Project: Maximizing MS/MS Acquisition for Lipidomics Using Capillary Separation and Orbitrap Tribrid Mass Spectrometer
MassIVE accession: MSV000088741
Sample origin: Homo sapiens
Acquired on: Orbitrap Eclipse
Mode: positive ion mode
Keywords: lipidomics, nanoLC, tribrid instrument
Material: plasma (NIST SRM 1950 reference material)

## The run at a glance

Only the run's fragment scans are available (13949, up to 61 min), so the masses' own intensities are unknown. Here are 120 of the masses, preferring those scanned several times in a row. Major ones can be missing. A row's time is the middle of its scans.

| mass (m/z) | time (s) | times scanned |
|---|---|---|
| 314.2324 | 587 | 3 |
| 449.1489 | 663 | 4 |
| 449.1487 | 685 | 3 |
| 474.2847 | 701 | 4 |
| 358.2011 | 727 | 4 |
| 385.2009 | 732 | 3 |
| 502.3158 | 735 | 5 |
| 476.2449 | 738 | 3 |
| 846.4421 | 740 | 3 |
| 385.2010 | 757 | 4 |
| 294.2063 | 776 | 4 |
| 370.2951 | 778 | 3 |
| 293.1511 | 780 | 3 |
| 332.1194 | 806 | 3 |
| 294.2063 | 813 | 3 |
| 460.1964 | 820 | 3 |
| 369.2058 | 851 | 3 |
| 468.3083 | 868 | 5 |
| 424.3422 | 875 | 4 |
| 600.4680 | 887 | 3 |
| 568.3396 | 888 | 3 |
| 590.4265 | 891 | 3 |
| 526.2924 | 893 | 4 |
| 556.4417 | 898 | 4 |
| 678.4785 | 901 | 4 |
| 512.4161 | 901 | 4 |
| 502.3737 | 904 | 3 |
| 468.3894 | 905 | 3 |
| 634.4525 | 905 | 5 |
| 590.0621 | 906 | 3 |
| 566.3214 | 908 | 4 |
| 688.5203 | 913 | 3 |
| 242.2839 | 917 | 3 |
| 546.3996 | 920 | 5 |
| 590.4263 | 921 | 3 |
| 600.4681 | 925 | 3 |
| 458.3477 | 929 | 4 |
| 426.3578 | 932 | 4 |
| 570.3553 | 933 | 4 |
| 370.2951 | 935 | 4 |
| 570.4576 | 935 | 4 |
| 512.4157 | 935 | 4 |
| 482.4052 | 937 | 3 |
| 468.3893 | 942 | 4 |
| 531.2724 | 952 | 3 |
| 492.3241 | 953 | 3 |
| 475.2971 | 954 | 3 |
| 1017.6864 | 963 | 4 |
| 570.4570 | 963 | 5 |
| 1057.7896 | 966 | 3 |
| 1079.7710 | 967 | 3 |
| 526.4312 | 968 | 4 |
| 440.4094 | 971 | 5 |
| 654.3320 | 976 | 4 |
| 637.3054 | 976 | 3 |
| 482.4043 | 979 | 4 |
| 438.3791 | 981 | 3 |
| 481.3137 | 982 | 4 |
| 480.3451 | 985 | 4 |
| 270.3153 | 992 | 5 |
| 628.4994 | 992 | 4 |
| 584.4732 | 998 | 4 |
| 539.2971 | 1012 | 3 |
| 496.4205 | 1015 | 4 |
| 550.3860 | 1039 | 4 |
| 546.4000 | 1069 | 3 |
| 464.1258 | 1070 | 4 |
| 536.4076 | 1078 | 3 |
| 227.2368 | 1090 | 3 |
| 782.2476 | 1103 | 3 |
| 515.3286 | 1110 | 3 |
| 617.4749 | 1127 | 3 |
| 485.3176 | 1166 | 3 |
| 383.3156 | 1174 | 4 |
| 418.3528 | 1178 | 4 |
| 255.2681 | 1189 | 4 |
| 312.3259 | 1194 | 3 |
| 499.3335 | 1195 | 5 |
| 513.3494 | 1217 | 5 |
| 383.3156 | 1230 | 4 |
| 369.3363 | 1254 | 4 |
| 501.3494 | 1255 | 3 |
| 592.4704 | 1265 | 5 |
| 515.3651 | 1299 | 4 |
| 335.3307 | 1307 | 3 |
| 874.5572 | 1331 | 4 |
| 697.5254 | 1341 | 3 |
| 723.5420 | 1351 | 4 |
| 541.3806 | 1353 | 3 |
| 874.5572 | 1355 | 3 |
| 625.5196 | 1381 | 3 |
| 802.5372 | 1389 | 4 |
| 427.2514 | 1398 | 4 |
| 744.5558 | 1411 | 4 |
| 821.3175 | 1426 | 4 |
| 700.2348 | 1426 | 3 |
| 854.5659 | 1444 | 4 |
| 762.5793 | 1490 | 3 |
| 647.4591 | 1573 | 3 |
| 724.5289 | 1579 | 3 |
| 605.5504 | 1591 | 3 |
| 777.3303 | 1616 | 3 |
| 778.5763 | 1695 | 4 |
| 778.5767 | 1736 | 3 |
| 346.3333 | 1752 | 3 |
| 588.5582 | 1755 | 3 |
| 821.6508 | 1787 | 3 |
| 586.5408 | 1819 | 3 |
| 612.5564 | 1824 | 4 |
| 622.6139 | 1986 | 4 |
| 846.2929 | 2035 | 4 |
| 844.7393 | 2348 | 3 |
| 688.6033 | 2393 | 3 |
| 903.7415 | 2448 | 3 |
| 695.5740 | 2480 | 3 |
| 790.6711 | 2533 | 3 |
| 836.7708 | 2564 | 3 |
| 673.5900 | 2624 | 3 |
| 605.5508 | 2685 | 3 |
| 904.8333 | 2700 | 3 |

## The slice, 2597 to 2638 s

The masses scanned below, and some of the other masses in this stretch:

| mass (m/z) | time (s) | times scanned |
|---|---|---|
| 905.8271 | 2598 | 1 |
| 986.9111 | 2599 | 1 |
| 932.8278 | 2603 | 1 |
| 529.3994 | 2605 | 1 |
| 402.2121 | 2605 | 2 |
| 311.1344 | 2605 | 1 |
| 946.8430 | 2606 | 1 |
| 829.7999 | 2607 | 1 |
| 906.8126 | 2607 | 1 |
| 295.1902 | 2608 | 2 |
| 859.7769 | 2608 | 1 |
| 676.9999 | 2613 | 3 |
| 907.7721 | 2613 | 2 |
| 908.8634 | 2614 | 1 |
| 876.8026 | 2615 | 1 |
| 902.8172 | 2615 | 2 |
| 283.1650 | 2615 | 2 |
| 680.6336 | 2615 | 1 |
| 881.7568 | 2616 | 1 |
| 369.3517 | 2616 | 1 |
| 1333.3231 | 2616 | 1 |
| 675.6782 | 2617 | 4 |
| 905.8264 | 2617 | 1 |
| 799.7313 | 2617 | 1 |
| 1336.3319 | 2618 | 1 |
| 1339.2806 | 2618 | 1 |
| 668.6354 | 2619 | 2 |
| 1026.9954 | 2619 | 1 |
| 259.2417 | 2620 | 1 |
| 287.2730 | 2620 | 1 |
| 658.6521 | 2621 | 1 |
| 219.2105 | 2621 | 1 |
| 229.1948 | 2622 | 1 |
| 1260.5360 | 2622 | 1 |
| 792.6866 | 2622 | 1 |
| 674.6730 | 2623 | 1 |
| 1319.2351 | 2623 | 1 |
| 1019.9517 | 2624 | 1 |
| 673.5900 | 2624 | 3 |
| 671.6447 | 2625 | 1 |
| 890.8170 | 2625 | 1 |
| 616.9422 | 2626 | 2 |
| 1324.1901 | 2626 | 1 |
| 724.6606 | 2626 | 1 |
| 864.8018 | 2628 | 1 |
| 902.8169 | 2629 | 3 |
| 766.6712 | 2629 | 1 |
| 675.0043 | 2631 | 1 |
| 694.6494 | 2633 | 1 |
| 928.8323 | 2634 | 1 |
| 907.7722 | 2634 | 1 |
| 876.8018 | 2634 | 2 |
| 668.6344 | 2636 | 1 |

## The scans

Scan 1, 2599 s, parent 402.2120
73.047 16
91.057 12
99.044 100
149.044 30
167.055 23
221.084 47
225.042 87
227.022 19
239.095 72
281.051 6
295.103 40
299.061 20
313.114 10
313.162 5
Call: Reads as siloxane background ion.

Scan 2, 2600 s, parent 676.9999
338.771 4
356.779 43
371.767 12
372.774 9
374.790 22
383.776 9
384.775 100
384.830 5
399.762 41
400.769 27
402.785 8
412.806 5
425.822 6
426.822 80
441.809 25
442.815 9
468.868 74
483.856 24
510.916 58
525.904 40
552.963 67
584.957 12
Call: Reads as inorganic or metal-containing ion.

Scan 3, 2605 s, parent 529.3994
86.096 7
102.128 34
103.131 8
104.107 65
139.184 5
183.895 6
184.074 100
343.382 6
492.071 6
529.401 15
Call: Low-mass fragments fit 104.107 C5H14NO+, 102.128 C6H16N+, 86.096 C5H12N+. Possible markers: 104.107 (choline). Formula: undetermined. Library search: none.

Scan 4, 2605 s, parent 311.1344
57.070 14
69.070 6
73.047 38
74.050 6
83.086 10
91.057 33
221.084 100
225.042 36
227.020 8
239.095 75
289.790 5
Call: Reads as siloxane background ion.

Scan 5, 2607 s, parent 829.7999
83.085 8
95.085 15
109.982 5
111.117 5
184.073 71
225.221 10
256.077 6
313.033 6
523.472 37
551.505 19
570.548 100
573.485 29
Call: Low-mass fragments fit 111.117 C8H15+, 95.085 C7H11+, 83.085 C6H11+. Formula: undetermined. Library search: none.

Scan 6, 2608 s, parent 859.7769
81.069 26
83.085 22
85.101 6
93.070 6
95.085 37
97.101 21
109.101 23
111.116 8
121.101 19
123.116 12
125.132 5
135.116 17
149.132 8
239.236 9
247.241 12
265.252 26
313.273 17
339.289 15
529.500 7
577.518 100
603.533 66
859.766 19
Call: Assigned ions: 603.533 C39H71O4+, 577.518 C37H69O4+, 265.252 C18H33O+, 95.085 C7H11+. C55H103O6+; most likely C55H102O6 as [M+H]+. No structure assigned. Class: Glycerolipids.

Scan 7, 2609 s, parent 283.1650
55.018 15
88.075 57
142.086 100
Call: Peaks explained: 142.086 C7H12NO2+, 88.075 C4H10NO+, 55.018 C3H3O+. Best ion formula, uncertain: C14H23N2O4+.

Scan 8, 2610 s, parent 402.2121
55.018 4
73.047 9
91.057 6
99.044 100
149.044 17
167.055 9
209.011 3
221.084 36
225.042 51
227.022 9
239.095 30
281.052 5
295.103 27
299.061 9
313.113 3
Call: Reads as siloxane background ion.

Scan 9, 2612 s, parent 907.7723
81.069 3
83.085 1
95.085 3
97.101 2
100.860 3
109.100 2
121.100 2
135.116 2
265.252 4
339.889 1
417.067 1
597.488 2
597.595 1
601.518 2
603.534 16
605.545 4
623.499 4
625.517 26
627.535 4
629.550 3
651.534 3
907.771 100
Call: Assigned product ions: 627.535 C41H71O4+, 603.534 C39H71O4+. C57H104NaO6+; most likely C57H104O6 as [M+Na]+. No structure assigned.

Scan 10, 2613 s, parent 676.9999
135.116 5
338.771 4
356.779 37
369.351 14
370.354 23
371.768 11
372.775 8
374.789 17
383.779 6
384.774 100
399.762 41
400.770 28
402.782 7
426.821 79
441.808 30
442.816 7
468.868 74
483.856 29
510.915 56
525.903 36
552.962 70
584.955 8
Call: Reads as inorganic or metal-containing ion.

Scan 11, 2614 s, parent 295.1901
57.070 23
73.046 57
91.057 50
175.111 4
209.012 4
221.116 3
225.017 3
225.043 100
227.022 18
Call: Reads as siloxane background ion.

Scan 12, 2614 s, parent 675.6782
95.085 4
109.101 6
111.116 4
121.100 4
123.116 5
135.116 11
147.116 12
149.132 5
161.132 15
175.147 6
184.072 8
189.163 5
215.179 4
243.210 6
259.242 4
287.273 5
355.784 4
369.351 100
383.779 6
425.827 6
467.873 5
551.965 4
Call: Low-mass fragments fit 161.132 C12H17+, 149.132 C11H17+, 147.116 C11H15+, 135.116 C10H15+, 109.101 C8H13+. Ranked ion formulas (unconfirmed): C44H87N2O2+, score 0.16; C49H87+, score 0.14. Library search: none.

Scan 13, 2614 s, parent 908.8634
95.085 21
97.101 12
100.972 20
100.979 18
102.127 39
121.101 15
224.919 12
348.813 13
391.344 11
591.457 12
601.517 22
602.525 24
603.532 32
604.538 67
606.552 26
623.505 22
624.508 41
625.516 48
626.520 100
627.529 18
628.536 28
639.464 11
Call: Best ion formula, uncertain: C57H114NO6+.

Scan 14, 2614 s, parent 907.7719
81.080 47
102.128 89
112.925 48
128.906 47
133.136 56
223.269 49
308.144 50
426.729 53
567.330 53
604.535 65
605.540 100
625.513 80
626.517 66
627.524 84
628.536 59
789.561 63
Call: Best ion formula, uncertain: C57H104NaO6+. Some main peaks are unassigned, so the spectrum may be mixed.

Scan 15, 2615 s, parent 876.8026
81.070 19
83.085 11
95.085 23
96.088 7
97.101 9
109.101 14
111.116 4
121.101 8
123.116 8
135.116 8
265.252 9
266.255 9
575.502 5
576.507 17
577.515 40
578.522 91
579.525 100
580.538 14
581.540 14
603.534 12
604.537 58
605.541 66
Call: Assigned product ions: 95.085 C7H11+, 81.070 C6H9+. Lipid: TG 52:2 (C55H102O6, [M+NH4]+). Sum composition; the individual chains are not resolved.

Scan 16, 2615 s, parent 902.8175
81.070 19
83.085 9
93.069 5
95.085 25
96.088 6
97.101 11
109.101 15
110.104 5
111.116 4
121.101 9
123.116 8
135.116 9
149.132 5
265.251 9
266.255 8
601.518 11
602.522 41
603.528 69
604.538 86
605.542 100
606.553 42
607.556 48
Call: Comes out with scan 9, and the two masses fit one molecule, C57H104O6, as [M+Na]+ there and [M+NH4]+ here. The ion is then C57H108NO6+.

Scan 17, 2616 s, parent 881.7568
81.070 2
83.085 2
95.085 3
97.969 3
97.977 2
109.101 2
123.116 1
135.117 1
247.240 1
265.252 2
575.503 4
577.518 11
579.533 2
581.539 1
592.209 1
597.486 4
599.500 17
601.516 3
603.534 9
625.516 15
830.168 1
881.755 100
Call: Appears at about the same time as scan 15, and the two masses fit one molecule, C55H102O6, as [M+NH4]+ there and [M+Na]+ here. So this ion is probably C55H102NaO6+.

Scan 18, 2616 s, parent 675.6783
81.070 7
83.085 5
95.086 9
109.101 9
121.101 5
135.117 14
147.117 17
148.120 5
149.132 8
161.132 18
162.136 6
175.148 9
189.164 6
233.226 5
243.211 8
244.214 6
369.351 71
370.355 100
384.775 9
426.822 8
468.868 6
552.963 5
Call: Low-mass fragments fit 161.132 C12H17+, 147.117 C11H15+, 135.117 C10H15+, 109.101 C8H13+, 95.086 C7H11+. Ranked ion formulas (unconfirmed): C44H87N2O2+, score 0.17. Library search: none.

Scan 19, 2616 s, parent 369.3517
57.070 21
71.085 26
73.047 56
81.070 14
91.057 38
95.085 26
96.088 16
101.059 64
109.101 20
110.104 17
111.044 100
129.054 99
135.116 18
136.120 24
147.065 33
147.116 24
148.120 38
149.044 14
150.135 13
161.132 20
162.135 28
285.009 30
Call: Ion formula C27H45+; adduct and structure open. May be an in-source fragment. Some main peaks are unassigned, so the spectrum may be mixed.

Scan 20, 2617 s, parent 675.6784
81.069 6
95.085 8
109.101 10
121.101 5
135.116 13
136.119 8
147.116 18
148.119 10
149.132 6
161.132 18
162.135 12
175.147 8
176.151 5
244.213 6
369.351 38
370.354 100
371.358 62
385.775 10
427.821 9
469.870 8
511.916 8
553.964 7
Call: Low-mass fragments fit 161.132 C12H17+, 147.116 C11H15+, 135.116 C10H15+, 109.101 C8H13+, 95.085 C7H11+. Formula: undetermined. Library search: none.

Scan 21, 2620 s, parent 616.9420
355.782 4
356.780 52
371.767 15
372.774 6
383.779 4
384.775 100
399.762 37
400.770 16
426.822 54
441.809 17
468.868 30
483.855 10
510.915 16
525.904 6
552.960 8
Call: Reads as inorganic or metal-containing ion.

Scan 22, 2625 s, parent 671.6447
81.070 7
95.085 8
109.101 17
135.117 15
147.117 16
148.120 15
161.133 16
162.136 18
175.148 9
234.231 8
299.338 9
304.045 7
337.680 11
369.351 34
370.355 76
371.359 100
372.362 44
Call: Low-mass fragments fit 147.117 C11H15+, 135.117 C10H15+, 109.101 C8H13+, 95.085 C7H11+, 81.070 C6H9+. Formula: undetermined. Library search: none.

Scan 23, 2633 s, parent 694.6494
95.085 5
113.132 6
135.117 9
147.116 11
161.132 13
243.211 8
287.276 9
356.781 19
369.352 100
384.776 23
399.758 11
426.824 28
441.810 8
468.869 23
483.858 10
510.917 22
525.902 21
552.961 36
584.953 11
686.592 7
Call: Fragment formulas: 161.132 C12H17+, 147.116 C11H15+, 135.117 C10H15+, 113.132 C8H17+, 95.085 C7H11+. Level 3: CE 20:2 | C47H80O2 | [M+NH4]+. The chain is known only by its carbons and double bonds.

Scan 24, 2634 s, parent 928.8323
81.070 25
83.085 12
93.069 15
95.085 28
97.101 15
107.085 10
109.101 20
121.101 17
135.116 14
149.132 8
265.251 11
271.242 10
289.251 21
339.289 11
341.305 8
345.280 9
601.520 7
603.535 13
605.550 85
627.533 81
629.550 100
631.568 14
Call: Assigned ions: 629.550 C41H73O4+, 627.533 C41H71O4+, 605.550 C39H73O4+, 95.085 C7H11+. Level 3: TG 56:4 | C59H106O6 | [M+NH4]+. Only the total of carbons and double bonds is known.

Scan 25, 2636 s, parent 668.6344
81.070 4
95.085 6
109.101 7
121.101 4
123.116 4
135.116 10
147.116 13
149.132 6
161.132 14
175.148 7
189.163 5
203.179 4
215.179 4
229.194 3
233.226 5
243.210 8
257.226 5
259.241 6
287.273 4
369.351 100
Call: Assigned ions: 369.351 C27H45+, 243.210 C18H27+, 175.148 C13H19+, 161.132 C12H17+, 147.116 C11H15+, 135.116 C10H15+. Level 3: CE 18:1 | C45H78O2 | [M+NH4]+.

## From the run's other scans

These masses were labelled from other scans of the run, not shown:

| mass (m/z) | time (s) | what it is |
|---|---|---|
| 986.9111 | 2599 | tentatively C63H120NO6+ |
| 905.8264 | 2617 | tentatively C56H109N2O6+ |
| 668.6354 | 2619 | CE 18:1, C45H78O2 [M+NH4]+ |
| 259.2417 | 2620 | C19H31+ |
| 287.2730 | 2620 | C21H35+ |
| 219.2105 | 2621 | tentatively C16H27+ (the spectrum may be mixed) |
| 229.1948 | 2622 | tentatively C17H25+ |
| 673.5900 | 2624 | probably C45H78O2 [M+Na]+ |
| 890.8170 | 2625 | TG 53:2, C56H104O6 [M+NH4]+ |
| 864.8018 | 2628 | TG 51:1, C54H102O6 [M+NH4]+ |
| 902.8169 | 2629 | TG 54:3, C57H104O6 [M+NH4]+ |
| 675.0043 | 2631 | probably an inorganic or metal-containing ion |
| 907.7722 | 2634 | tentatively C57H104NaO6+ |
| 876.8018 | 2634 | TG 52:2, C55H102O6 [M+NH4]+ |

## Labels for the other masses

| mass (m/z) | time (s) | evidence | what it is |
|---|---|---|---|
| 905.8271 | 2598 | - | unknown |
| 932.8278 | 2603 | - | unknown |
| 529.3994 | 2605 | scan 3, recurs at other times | unknown (perhaps background, or a peak's tail) |
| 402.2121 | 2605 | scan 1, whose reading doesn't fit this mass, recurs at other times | unknown (perhaps background, or a peak's tail) |
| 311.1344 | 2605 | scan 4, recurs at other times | probably a siloxane background ion (perhaps background, or a peak's tail) |
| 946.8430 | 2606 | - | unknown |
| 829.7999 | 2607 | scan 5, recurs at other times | unknown (perhaps background, or a peak's tail) |
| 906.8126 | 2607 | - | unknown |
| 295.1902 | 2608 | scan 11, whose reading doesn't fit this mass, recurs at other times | unknown (perhaps background, or a peak's tail) |
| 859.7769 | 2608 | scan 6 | probably C55H102O6 [M+H]+ |
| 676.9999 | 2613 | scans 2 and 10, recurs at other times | probably an inorganic or metal-containing ion (perhaps background, or a peak's tail) |
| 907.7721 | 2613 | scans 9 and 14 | probably C57H104O6 [M+Na]+ |
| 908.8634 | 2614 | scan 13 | tentatively C57H114NO6+ |
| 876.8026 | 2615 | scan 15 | TG 52:2, C55H102O6 [M+NH4]+ |
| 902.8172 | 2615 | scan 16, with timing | probably [M+NH4]+ of the molecule that gives 907.7721 (C57H104O6) |
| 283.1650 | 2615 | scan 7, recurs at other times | tentatively C14H23N2O4+ (perhaps background, or a peak's tail) |
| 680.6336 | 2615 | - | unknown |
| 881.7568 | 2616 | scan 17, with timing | probably [M+Na]+ of the molecule that gives 876.8026 (TG 52:2) |
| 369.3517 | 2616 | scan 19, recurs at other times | probably C27H45+ (the spectrum may be mixed) (perhaps background, or a peak's tail) |
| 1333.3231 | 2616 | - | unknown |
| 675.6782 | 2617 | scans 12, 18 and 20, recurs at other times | unknown (perhaps background, or a peak's tail) |
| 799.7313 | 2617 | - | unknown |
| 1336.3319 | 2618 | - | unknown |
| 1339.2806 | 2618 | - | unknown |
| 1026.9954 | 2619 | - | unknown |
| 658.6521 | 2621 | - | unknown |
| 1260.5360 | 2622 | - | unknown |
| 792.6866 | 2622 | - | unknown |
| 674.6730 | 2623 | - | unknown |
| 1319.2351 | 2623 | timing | probably [2M+NH4]+ of the molecule that gives 673.5900 (C45H78O2) |
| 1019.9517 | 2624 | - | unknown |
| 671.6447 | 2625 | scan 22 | unknown |
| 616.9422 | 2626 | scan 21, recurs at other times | probably an inorganic or metal-containing ion (perhaps background, or a peak's tail) |
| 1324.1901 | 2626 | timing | probably [2M+Na]+ of the molecule that gives 673.5900 (C45H78O2) |
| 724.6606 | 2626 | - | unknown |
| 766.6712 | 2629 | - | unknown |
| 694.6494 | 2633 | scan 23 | CE 20:2, C47H80O2 [M+NH4]+ |
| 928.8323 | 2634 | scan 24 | TG 56:4, C59H106O6 [M+NH4]+ |
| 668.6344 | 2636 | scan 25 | CE 18:1, C45H78O2 [M+NH4]+ |

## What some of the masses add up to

- At 2613 s, 2 masses probably come from one molecule, C57H104O6: 907.7721 [M+Na]+ and 902.8172 [M+NH4]+.
- At 2615 s, 2 masses probably come from one molecule, TG 52:2 (C55H102O6): 876.8026 [M+NH4]+ and 881.7568 [M+Na]+.
- At 2624 s, 3 masses probably come from one molecule, C45H78O2: 673.5900 [M+Na]+, 1324.1901 [2M+Na]+ and 1319.2351 [2M+NH4]+.